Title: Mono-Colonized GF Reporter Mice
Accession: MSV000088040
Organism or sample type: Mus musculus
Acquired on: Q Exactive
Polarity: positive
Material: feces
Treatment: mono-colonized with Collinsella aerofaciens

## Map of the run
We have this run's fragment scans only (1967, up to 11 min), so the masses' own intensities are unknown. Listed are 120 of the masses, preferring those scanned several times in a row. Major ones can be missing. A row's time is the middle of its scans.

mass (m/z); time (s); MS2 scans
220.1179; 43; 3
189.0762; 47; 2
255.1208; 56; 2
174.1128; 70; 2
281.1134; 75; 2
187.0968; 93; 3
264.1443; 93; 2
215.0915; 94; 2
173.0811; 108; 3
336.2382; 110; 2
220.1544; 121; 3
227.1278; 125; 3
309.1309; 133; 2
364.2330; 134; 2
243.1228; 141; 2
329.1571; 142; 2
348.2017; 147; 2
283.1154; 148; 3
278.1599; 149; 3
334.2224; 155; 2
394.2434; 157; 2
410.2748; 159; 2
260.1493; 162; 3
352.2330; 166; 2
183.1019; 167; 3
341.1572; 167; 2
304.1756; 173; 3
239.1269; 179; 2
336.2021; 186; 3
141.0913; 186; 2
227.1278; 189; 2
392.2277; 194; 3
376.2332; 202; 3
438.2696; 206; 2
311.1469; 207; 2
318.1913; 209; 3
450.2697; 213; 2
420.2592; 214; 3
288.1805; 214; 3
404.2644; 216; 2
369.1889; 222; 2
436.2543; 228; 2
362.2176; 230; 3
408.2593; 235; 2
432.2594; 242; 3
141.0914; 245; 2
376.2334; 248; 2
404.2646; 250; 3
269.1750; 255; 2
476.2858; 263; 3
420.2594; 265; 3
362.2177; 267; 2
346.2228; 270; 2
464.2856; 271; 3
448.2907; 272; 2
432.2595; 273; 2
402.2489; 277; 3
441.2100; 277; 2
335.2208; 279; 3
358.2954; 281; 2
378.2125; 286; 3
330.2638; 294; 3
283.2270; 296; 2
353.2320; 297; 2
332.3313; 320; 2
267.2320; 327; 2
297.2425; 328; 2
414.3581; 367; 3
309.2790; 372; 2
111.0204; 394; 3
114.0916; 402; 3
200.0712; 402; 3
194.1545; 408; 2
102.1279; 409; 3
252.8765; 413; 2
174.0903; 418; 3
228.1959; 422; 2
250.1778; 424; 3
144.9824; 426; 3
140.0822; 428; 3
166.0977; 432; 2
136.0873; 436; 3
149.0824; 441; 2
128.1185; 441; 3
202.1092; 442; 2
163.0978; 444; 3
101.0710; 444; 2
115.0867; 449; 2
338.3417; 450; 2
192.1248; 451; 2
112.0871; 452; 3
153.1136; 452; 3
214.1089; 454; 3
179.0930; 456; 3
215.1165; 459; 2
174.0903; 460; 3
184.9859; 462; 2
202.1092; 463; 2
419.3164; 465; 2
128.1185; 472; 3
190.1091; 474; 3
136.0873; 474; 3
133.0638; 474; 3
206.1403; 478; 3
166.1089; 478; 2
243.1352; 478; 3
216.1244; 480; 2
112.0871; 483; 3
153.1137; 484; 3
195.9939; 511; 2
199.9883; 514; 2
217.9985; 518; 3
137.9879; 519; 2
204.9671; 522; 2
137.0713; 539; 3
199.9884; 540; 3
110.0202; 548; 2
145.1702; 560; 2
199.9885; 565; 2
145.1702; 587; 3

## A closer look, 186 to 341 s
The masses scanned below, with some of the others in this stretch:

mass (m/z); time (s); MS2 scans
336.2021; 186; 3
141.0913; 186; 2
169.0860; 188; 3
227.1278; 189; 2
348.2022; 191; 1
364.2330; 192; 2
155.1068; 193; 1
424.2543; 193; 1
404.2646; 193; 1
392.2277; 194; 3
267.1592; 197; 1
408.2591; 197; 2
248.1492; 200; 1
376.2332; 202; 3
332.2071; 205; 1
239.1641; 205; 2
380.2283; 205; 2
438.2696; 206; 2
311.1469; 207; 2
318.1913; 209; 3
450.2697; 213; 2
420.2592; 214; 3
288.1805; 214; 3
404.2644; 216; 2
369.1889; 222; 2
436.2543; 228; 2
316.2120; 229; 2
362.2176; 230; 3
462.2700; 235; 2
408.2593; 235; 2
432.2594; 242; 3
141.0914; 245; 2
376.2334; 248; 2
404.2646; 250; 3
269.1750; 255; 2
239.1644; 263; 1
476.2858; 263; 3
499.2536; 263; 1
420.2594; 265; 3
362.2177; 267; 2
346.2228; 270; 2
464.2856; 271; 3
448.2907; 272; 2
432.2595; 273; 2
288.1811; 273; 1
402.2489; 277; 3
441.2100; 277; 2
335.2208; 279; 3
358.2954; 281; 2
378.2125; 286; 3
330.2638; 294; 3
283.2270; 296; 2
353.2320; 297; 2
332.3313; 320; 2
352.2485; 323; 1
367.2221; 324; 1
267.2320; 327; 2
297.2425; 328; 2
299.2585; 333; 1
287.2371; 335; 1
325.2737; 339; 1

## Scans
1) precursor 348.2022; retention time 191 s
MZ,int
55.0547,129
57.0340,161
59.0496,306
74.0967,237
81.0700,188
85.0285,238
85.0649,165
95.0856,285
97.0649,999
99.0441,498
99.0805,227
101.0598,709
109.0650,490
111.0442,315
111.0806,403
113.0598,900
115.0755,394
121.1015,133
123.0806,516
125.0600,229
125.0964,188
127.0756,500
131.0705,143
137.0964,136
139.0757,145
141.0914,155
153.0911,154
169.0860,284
Composition C16H30NO7+; not identified further. Confidence 0.93.
Fragment ions:
- 55.0547 = C4H7+
- 57.0340 = C3H5O+
- 59.0496 = C3H7O+
- 81.0700 = C6H9+
- 85.0285 = C4H5O2+
- 85.0649 = C5H9O+
- 95.0856 = C7H11+
- 97.0649 = C6H9O+
- 99.0441 = C5H7O2+
- 99.0805 = C6H11O+
- 101.0598 = C5H9O2+
- 109.0650 = C7H9O+
- 111.0442 = C6H7O2+
- 111.0806 = C7H11O+
- 113.0598 = C6H9O2+
- 115.0755 = C6H11O2+
- 125.0600 = C7H9O2+
- 125.0964 = C8H13O+
- 127.0756 = C7H11O2+
- 131.0705 = C6H11O3+
- 139.0757 = C8H11O2+
- 141.0914 = C8H13O2+
- 153.0911 = C9H13O2+
- 169.0860 = C9H13O3+

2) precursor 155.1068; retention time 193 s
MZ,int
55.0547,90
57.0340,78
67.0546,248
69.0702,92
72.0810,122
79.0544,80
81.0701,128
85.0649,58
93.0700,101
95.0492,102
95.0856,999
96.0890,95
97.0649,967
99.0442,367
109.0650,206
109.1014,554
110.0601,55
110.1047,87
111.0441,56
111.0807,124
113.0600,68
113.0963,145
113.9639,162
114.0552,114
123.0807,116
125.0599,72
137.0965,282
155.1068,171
Likely formula C9H14O2 ([M+H]+, ion C9H15O2+). Confidence 0.95.
Fragment ions:
- 55.0547 = C4H7+
- 57.0340 = C3H5O+
- 67.0546 = C5H7+
- 69.0702 = C5H9+
- 79.0544 = C6H7+
- 81.0701 = C6H9+
- 85.0649 = C5H9O+
- 93.0700 = C7H9+
- 95.0492 = C6H7O+
- 95.0856 = C7H11+
- 97.0649 = C6H9O+
- 99.0442 = C5H7O2+
- 109.0650 = C7H9O+
- 109.1014 = C8H13+
- 111.0441 = C6H7O2+
- 111.0807 = C7H11O+
- 113.0600 = C6H9O2+
- 113.0963 = C7H13O+
- 125.0599 = C7H9O2+
- 155.1068 = C9H15O2+ (precursor)

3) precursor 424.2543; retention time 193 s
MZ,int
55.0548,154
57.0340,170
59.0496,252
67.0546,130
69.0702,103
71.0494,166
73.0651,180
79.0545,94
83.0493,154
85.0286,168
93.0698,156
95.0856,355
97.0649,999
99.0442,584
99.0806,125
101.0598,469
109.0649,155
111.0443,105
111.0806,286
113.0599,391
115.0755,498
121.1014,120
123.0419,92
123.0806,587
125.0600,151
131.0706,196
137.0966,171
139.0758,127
Likely formula C19H34O9 ([M+NH4]+, ion C19H38NO9+). Confidence 0.86.
Fragment ions:
- 55.0548 = C4H7+
- 57.0340 = C3H5O+
- 59.0496 = C3H7O+
- 67.0546 = C5H7+
- 69.0702 = C5H9+
- 71.0494 = C4H7O+
- 73.0651 = C4H9O+
- 79.0545 = C6H7+
- 83.0493 = C5H7O+
- 85.0286 = C4H5O2+
- 93.0698 = C7H9+
- 95.0856 = C7H11+
- 97.0649 = C6H9O+
- 99.0442 = C5H7O2+
- 99.0806 = C6H11O+
- 101.0598 = C5H9O2+
- 109.0649 = C7H9O+
- 111.0443 = C6H7O2+
- 111.0806 = C7H11O+
- 113.0599 = C6H9O2+
- 115.0755 = C6H11O2+
- 125.0600 = C7H9O2+
- 131.0706 = C6H11O3+
- 139.0758 = C8H11O2+

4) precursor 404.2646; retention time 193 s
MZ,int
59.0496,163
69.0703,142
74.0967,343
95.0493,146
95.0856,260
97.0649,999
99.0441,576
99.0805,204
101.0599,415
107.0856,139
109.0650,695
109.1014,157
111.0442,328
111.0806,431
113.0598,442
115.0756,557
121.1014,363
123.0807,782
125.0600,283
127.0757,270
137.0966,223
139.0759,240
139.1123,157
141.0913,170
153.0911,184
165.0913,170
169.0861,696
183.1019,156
Composition C20H38NO7+; not identified further. Confidence 0.97.
Fragment ions:
- 59.0496 = C3H7O+
- 69.0703 = C5H9+
- 95.0493 = C6H7O+
- 95.0856 = C7H11+
- 97.0649 = C6H9O+
- 99.0441 = C5H7O2+
- 99.0805 = C6H11O+
- 101.0599 = C5H9O2+
- 107.0856 = C8H11+
- 109.0650 = C7H9O+
- 109.1014 = C8H13+
- 111.0442 = C6H7O2+
- 111.0806 = C7H11O+
- 113.0598 = C6H9O2+
- 115.0756 = C6H11O2+
- 125.0600 = C7H9O2+
- 127.0757 = C7H11O2+
- 139.0759 = C8H11O2+
- 139.1123 = C9H15O+
- 141.0913 = C8H13O2+
- 153.0911 = C9H13O2+
- 165.0913 = C10H13O2+
- 169.0861 = C9H13O3+
- 183.1019 = C10H15O3+

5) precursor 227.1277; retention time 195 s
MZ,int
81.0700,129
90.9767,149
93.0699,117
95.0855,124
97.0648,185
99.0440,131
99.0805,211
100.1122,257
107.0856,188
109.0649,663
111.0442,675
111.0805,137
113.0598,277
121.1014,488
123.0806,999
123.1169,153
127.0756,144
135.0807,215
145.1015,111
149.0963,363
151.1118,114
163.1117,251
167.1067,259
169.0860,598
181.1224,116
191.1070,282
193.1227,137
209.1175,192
Composition C12H19O4+; not identified further. Confidence 1.00.
Fragment ions:
- 81.0700 = C6H9+
- 93.0699 = C7H9+
- 95.0855 = C7H11+
- 97.0648 = C6H9O+
- 99.0440 = C5H7O2+
- 99.0805 = C6H11O+
- 107.0856 = C8H11+
- 109.0649 = C7H9O+
- 111.0442 = C6H7O2+
- 111.0805 = C7H11O+
- 113.0598 = C6H9O2+
- 123.1169 = C9H15+
- 127.0756 = C7H11O2+
- 135.0807 = C9H11O+
- 145.1015 = C11H13+
- 149.0963 = C10H13O+
- 151.1118 = C10H15O+
- 163.1117 = C11H15O+
- 167.1067 = C10H15O2+
- 169.0860 = C9H13O3+
- 181.1224 = C11H17O2+
- 191.1070 = C12H15O2+
- 209.1175 = C12H17O3+

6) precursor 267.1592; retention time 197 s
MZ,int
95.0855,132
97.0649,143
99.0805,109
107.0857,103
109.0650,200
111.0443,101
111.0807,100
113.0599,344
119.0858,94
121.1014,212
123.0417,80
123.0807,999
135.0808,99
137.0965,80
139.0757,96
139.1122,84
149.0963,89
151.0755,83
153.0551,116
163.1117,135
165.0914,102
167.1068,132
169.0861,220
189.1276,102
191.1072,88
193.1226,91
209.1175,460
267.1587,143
Composition C15H23O4+; not identified further. Confidence 0.99.
Fragment ions:
- 95.0855 = C7H11+
- 97.0649 = C6H9O+
- 99.0805 = C6H11O+
- 107.0857 = C8H11+
- 109.0650 = C7H9O+
- 111.0443 = C6H7O2+
- 111.0807 = C7H11O+
- 113.0599 = C6H9O2+
- 119.0858 = C9H11+
- 135.0808 = C9H11O+
- 139.0757 = C8H11O2+
- 139.1122 = C9H15O+
- 149.0963 = C10H13O+
- 151.0755 = C9H11O2+
- 153.0551 = C8H9O3+
- 163.1117 = C11H15O+
- 165.0914 = C10H13O2+
- 167.1068 = C10H15O2+
- 169.0861 = C9H13O3+
- 189.1276 = C13H17O+
- 191.1072 = C12H15O2+
- 193.1226 = C12H17O2+
- 209.1175 = C12H17O3+
- 267.1587 = C15H23O4+ (precursor)

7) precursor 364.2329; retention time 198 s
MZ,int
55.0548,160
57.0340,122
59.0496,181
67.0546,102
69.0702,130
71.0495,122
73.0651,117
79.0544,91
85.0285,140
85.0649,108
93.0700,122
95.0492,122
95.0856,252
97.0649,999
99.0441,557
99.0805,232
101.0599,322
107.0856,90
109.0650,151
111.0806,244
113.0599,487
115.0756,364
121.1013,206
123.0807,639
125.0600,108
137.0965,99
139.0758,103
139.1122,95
Likely formula C17H30O7 ([M+NH4]+, ion C17H34NO7+). Confidence 0.98.
Fragment ions:
- 55.0548 = C4H7+
- 57.0340 = C3H5O+
- 59.0496 = C3H7O+
- 67.0546 = C5H7+
- 69.0702 = C5H9+
- 71.0495 = C4H7O+
- 73.0651 = C4H9O+
- 79.0544 = C6H7+
- 85.0285 = C4H5O2+
- 85.0649 = C5H9O+
- 93.0700 = C7H9+
- 95.0492 = C6H7O+
- 95.0856 = C7H11+
- 97.0649 = C6H9O+
- 99.0441 = C5H7O2+
- 99.0805 = C6H11O+
- 101.0599 = C5H9O2+
- 107.0856 = C8H11+
- 109.0650 = C7H9O+
- 111.0806 = C7H11O+
- 113.0599 = C6H9O2+
- 115.0756 = C6H11O2+
- 125.0600 = C7H9O2+
- 139.0758 = C8H11O2+
- 139.1122 = C9H15O+

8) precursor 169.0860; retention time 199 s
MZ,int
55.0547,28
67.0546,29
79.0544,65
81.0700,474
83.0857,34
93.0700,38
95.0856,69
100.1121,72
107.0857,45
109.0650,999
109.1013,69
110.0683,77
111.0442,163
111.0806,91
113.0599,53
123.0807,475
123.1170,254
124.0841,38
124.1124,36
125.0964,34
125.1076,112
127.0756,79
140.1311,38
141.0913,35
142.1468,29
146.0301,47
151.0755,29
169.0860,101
Composition C9H13O3+; not identified further. Confidence 0.99.
Fragment ions:
- 79.0544 = C6H7+
- 81.0700 = C6H9+
- 95.0856 = C7H11+
- 107.0857 = C8H11+
- 109.0650 = C7H9O+
- 111.0442 = C6H7O2+
- 111.0806 = C7H11O+
- 113.0599 = C6H9O2+
- 127.0756 = C7H11O2+
- 169.0860 = C9H13O3+ (precursor)

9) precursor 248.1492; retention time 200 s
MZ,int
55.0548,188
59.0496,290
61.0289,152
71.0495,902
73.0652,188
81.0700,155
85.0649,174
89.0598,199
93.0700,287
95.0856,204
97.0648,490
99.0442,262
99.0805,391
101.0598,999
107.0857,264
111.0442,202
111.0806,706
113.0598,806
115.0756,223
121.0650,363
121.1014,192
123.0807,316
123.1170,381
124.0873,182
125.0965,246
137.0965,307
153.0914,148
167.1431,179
Composition C11H22NO5+; not identified further. Confidence 0.99.
Fragment ions:
- 55.0548 = C4H7+
- 59.0496 = C3H7O+
- 61.0289 = C2H5O2+
- 71.0495 = C4H7O+
- 73.0652 = C4H9O+
- 81.0700 = C6H9+
- 85.0649 = C5H9O+
- 89.0598 = C4H9O2+
- 93.0700 = C7H9+
- 95.0856 = C7H11+
- 97.0648 = C6H9O+
- 99.0442 = C5H7O2+
- 99.0805 = C6H11O+
- 101.0598 = C5H9O2+
- 107.0857 = C8H11+
- 111.0442 = C6H7O2+
- 111.0806 = C7H11O+
- 113.0598 = C6H9O2+
- 115.0756 = C6H11O2+
- 121.0650 = C8H9O+
- 123.1170 = C9H15+
- 125.0965 = C8H13O+
- 153.0914 = C9H13O2+

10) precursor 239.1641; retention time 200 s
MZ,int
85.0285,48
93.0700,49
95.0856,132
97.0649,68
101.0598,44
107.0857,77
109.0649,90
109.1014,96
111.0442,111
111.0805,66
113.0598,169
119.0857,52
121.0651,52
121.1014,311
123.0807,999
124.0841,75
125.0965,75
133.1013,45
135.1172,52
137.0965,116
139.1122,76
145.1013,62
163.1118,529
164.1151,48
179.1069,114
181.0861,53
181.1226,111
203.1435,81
Composition C14H23O3+; not identified further. Confidence 0.97.
Fragment ions:
- 85.0285 = C4H5O2+
- 93.0700 = C7H9+
- 95.0856 = C7H11+
- 97.0649 = C6H9O+
- 101.0598 = C5H9O2+
- 107.0857 = C8H11+
- 109.0649 = C7H9O+
- 109.1014 = C8H13+
- 111.0442 = C6H7O2+
- 111.0805 = C7H11O+
- 113.0598 = C6H9O2+
- 119.0857 = C9H11+
- 121.0651 = C8H9O+
- 125.0965 = C8H13O+
- 133.1013 = C10H13+
- 135.1172 = C10H15+
- 139.1122 = C9H15O+
- 145.1013 = C11H13+
- 163.1118 = C11H15O+
- 179.1069 = C11H15O2+
- 181.0861 = C10H13O3+
- 181.1226 = C11H17O2+
- 203.1435 = C14H19O+

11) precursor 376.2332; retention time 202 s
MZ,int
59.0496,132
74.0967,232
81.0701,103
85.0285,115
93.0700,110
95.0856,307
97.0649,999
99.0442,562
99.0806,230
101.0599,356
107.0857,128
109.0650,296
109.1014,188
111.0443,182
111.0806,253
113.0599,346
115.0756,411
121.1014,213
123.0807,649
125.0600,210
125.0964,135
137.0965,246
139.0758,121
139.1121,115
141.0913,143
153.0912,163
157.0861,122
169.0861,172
Composition C18H34NO7+; not identified further. Confidence 0.98.
Fragment ions:
- 59.0496 = C3H7O+
- 81.0701 = C6H9+
- 85.0285 = C4H5O2+
- 93.0700 = C7H9+
- 95.0856 = C7H11+
- 97.0649 = C6H9O+
- 99.0442 = C5H7O2+
- 99.0806 = C6H11O+
- 101.0599 = C5H9O2+
- 107.0857 = C8H11+
- 109.0650 = C7H9O+
- 109.1014 = C8H13+
- 111.0443 = C6H7O2+
- 111.0806 = C7H11O+
- 113.0599 = C6H9O2+
- 115.0756 = C6H11O2+
- 125.0600 = C7H9O2+
- 125.0964 = C8H13O+
- 139.0758 = C8H11O2+
- 139.1121 = C9H15O+
- 141.0913 = C8H13O2+
- 153.0912 = C9H13O2+
- 157.0861 = C8H13O3+
- 169.0861 = C9H13O3+

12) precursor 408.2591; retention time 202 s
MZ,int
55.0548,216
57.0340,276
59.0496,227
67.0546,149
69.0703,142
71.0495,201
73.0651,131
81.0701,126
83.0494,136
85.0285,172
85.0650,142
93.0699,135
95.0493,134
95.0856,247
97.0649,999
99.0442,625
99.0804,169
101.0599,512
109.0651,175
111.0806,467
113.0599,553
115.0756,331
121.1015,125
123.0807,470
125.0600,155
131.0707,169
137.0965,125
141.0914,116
Likely formula C19H34O8 ([M+NH4]+, ion C19H38NO8+). Confidence 0.96.
Fragment ions:
- 55.0548 = C4H7+
- 57.0340 = C3H5O+
- 59.0496 = C3H7O+
- 67.0546 = C5H7+
- 69.0703 = C5H9+
- 71.0495 = C4H7O+
- 73.0651 = C4H9O+
- 81.0701 = C6H9+
- 83.0494 = C5H7O+
- 85.0285 = C4H5O2+
- 85.0650 = C5H9O+
- 93.0699 = C7H9+
- 95.0493 = C6H7O+
- 95.0856 = C7H11+
- 97.0649 = C6H9O+
- 99.0442 = C5H7O2+
- 99.0804 = C6H11O+
- 101.0599 = C5H9O2+
- 109.0651 = C7H9O+
- 111.0806 = C7H11O+
- 113.0599 = C6H9O2+
- 115.0756 = C6H11O2+
- 125.0600 = C7H9O2+
- 131.0707 = C6H11O3+
- 141.0914 = C8H13O2+

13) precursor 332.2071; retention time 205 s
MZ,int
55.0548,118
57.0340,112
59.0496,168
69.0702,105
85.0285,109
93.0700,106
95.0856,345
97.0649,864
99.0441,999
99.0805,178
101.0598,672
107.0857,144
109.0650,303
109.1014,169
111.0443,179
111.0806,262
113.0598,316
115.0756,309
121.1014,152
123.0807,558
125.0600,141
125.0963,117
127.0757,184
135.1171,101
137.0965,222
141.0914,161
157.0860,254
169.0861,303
Likely formula C16H26O6 ([M+NH4]+, ion C16H30NO6+). Confidence 0.92.
Fragment ions:
- 55.0548 = C4H7+
- 57.0340 = C3H5O+
- 59.0496 = C3H7O+
- 69.0702 = C5H9+
- 85.0285 = C4H5O2+
- 93.0700 = C7H9+
- 95.0856 = C7H11+
- 97.0649 = C6H9O+
- 99.0441 = C5H7O2+
- 99.0805 = C6H11O+
- 101.0598 = C5H9O2+
- 107.0857 = C8H11+
- 109.0650 = C7H9O+
- 109.1014 = C8H13+
- 111.0443 = C6H7O2+
- 111.0806 = C7H11O+
- 113.0598 = C6H9O2+
- 115.0756 = C6H11O2+
- 125.0600 = C7H9O2+
- 125.0963 = C8H13O+
- 127.0757 = C7H11O2+
- 135.1171 = C10H15+
- 141.0914 = C8H13O2+
- 157.0860 = C8H13O3+
- 169.0861 = C9H13O3+

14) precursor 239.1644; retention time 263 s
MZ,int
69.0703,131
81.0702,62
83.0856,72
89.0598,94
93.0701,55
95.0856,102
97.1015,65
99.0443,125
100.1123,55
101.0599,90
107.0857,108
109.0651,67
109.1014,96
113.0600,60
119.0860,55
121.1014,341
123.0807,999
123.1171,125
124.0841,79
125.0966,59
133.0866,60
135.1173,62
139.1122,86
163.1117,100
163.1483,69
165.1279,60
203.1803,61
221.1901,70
Likely formula C14H22O3 ([M+H]+, ion C14H23O3+). Confidence 0.82.
Fragment ions:
- 69.0703 = C5H9+
- 81.0702 = C6H9+
- 83.0856 = C6H11+
- 93.0701 = C7H9+
- 95.0856 = C7H11+
- 97.1015 = C7H13+
- 99.0443 = C5H7O2+
- 101.0599 = C5H9O2+
- 107.0857 = C8H11+
- 109.0651 = C7H9O+
- 109.1014 = C8H13+
- 113.0600 = C6H9O2+
- 119.0860 = C9H11+
- 123.1171 = C9H15+
- 125.0966 = C8H13O+
- 135.1173 = C10H15+
- 139.1122 = C9H15O+
- 163.1117 = C11H15O+
- 163.1483 = C12H19+
- 165.1279 = C11H17O+

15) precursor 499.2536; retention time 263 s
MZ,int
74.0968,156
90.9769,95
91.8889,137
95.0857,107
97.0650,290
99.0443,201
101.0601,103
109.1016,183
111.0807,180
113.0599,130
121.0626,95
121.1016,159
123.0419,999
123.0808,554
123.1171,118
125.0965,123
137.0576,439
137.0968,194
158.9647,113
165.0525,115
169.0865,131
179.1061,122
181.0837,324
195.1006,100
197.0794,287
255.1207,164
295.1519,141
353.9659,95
Tentative composition C23H40NaO10+. Confidence 0.59.
Fragment ions:
- 95.0857 = C7H11+
- 97.0650 = C6H9O+
- 99.0443 = C5H7O2+
- 101.0601 = C5H9O2+
- 109.1016 = C8H13+
- 111.0807 = C7H11O+
- 113.0599 = C6H9O2+
- 121.0626 = C6H10NaO+
- 123.0419 = C5H8NaO2+
- 123.1171 = C9H15+
- 125.0965 = C8H13O+
- 137.0576 = C6H10NaO2+
- 165.0525 = C7H10NaO3+
- 169.0865 = C9H13O3+
- 179.1061 = C11H15O2+
- 181.0837 = C8H14NaO3+
- 195.1006 = C9H16NaO3+
- 197.0794 = C8H14NaO4+
- 255.1207 = C11H20NaO5+
- 295.1519 = C14H24NaO5+

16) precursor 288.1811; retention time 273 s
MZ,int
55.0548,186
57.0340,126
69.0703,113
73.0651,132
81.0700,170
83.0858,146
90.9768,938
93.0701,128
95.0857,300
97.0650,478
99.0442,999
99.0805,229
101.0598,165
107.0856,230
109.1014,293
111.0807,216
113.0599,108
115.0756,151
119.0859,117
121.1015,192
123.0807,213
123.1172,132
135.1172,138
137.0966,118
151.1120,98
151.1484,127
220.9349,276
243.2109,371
Tentative composition C14H26NO5+. Confidence 0.59.
Fragment ions:
- 55.0548 = C4H7+
- 57.0340 = C3H5O+
- 69.0703 = C5H9+
- 73.0651 = C4H9O+
- 81.0700 = C6H9+
- 83.0858 = C6H11+
- 93.0701 = C7H9+
- 95.0857 = C7H11+
- 97.0650 = C6H9O+
- 99.0442 = C5H7O2+
- 99.0805 = C6H11O+
- 101.0598 = C5H9O2+
- 107.0856 = C8H11+
- 109.1014 = C8H13+
- 111.0807 = C7H11O+
- 113.0599 = C6H9O2+
- 115.0756 = C6H11O2+
- 119.0859 = C9H11+
- 123.1172 = C9H15+
- 135.1172 = C10H15+
- 151.1120 = C10H15O+
- 151.1484 = C11H19+

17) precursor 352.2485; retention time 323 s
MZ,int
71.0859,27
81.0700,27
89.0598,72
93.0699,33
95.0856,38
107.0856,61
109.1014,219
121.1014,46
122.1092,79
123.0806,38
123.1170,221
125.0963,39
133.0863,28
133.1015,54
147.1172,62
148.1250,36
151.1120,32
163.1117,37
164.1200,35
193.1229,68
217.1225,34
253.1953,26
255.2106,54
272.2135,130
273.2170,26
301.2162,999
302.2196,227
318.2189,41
Tentative composition C20H34NO4+.

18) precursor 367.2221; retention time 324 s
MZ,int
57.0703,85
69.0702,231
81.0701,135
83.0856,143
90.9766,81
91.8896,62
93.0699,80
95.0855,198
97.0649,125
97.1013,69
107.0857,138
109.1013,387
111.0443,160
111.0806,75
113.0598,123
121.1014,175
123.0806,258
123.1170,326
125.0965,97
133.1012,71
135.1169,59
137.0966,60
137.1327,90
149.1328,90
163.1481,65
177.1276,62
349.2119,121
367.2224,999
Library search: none. Formula candidates: C19H31N2O5+, score 0.88. If right, neutral C19H30N2O5, [M+H]+. Assuming C19H31N2O5+: assigned product ions: 349.2119 C19H29N2O4+, 177.1276 C12H17O+, 163.1481 C12H19+, 149.1328 C11H17+, 137.1327 C10H17+, 135.1169 C10H15+, 133.1012 C10H13+, 125.0965 C8H13O+, 123.1170 C9H15+, 113.0598 C6H9O2+, 111.0806 C7H11O+, 111.0443 C6H7O2+, 109.1013 C8H13+, 107.0857 C8H11+, 97.1013 C7H13+, 97.0649 C6H9O+, 95.0855 C7H11+, 93.0699 C7H9+, 83.0856 C6H11+, 81.0701 C6H9+, 69.0702 C5H9+, 57.0703 C4H9+. Losses from the precursor: H2O to 349.2119.

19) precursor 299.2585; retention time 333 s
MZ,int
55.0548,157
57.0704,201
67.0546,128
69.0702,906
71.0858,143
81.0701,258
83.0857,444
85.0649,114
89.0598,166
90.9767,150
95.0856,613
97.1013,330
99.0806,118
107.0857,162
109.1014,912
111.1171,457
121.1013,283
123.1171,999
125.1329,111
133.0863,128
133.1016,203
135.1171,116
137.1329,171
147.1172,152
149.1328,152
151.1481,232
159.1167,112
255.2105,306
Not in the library, but it fragments like FA 18:2 offset by +18.0106 = +H2O. Ion formula C18H35O3+. The link is tentative.
Fragment ions:
- 57.0704 = C4H9+
- 67.0546 = C5H7+
- 69.0702 = C5H9+
- 71.0858 = C5H11+
- 81.0701 = C6H9+
- 83.0857 = C6H11+
- 85.0649 = C5H9O+
- 95.0856 = C7H11+
- 97.1013 = C7H13+
- 99.0806 = C6H11O+
- 107.0857 = C8H11+
- 109.1014 = C8H13+
- 111.1171 = C8H15+
- 123.1171 = C9H15+
- 125.1329 = C9H17+
- 133.1016 = C10H13+
- 135.1171 = C10H15+
- 137.1329 = C10H17+
- 147.1172 = C11H15+
- 149.1328 = C11H17+
- 151.1481 = C11H19+

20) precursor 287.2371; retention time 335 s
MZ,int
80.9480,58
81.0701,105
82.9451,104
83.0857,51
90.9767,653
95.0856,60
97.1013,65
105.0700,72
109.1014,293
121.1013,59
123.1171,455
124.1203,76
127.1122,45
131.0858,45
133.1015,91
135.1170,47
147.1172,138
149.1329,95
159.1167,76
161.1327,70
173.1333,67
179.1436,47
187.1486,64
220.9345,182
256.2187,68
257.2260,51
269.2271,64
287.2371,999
Composition C20H31O+; not identified further. Confidence 1.00.
Candidates for C20H30O [M+H]+, with the chance of each:
- Dehydroabietinol, CC(C)c1ccc2c(c1)CCC1C(C)(CO)CCCC21C: 14%
- CCc1c(C)ccc2c1CCC1C(C)(CO)CCCC21C: 5%
- CC(C=CC1(C)CCCC(C)=C1C)=CC=CC(C)=CCO: 5%
- none of these: 76%
Fragment ions:
- 81.0701 = C6H9+
- 83.0857 = C6H11+
- 95.0856 = C7H11+
- 97.1013 = C7H13+
- 105.0700 = C8H9+
- 109.1014 = C8H13+
- 123.1171 = C9H15+
- 127.1122 = C8H15O+
- 131.0858 = C10H11+
- 133.1015 = C10H13+
- 135.1170 = C10H15+
- 147.1172 = C11H15+
- 149.1329 = C11H17+
- 159.1167 = C12H15+
- 161.1327 = C12H17+
- 173.1333 = C13H17+
- 179.1436 = C12H19O+
- 187.1486 = C14H19+
- 256.2187 = C19H28+•
- 257.2260 = C19H29+
- 269.2271 = C20H29+
- 287.2371 = C20H31O+ (precursor)

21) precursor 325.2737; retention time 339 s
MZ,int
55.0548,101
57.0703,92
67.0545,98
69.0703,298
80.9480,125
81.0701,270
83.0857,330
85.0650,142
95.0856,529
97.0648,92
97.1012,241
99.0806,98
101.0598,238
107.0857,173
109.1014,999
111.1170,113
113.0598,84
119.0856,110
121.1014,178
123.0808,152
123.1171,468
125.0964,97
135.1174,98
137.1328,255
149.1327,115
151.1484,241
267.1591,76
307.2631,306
Composition C20H37O3+; not identified further. Confidence 0.99.
Fragment ions:
- 55.0548 = C4H7+
- 57.0703 = C4H9+
- 67.0545 = C5H7+
- 69.0703 = C5H9+
- 81.0701 = C6H9+
- 83.0857 = C6H11+
- 85.0650 = C5H9O+
- 95.0856 = C7H11+
- 97.0648 = C6H9O+
- 97.1012 = C7H13+
- 99.0806 = C6H11O+
- 101.0598 = C5H9O2+
- 107.0857 = C8H11+
- 109.1014 = C8H13+
- 111.1170 = C8H15+
- 113.0598 = C6H9O2+
- 119.0856 = C9H11+
- 123.1171 = C9H15+
- 125.0964 = C8H13O+
- 135.1174 = C10H15+
- 137.1328 = C10H17+
- 149.1327 = C11H17+
- 151.1484 = C11H19+
- 307.2631 = C20H35O2+

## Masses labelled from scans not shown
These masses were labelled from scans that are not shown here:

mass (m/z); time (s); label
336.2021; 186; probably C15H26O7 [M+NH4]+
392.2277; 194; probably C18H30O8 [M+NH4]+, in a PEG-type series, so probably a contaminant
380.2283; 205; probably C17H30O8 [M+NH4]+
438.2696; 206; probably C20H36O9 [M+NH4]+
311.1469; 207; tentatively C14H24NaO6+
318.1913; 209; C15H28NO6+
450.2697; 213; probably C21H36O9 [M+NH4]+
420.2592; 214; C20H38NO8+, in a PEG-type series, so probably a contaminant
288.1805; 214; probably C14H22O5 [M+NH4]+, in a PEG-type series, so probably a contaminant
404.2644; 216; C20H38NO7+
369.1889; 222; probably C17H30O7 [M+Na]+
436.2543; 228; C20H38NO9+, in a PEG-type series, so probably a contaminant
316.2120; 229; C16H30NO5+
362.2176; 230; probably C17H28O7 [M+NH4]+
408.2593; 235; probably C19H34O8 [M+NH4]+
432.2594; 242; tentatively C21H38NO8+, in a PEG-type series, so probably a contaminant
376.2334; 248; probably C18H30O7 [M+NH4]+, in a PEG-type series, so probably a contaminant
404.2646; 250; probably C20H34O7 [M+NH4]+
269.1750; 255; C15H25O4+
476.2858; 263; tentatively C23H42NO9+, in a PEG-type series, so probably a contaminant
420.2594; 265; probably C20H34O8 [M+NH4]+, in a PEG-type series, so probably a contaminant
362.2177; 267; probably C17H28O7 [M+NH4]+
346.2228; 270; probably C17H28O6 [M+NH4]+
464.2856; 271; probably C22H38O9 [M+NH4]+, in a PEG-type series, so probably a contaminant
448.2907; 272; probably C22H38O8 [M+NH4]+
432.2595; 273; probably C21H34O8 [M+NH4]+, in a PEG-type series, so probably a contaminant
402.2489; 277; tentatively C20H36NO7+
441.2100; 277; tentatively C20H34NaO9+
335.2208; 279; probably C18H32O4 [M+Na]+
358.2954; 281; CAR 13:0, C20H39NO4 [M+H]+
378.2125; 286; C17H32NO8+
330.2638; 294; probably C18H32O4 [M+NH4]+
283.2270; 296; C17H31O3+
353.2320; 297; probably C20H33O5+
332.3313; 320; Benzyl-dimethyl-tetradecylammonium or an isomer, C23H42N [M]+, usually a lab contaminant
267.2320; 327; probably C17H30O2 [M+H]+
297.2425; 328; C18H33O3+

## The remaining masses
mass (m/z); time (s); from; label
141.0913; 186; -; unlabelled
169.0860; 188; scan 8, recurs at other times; C9H13O3+ (perhaps background, or a peak's tail)
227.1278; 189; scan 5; C12H19O4+
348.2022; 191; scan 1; C16H30NO7+, in a PEG-type series, so probably a contaminant
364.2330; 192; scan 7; probably C17H30O7 [M+NH4]+
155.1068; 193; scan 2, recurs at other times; probably C9H14O2 [M+H]+ (perhaps background, or a peak's tail)
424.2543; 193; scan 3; probably C19H34O9 [M+NH4]+
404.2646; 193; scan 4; C20H38NO7+
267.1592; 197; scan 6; C15H23O4+
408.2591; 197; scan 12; probably C19H34O8 [M+NH4]+
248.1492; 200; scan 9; C11H22NO5+
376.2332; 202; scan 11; C18H34NO7+, in a PEG-type series, so probably a contaminant
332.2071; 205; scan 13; probably C16H26O6 [M+NH4]+, in a PEG-type series, so probably a contaminant
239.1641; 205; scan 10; C14H23O3+
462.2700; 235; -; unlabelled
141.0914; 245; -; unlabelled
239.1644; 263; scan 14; probably C14H22O3 [M+H]+
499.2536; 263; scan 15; tentatively C23H40NaO10+
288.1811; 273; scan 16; tentatively C14H26NO5+
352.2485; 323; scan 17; tentatively C20H34NO4+
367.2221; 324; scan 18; unlabelled
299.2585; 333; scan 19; C18H35O3+
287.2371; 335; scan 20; C20H31O+
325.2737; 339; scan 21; C20H37O3+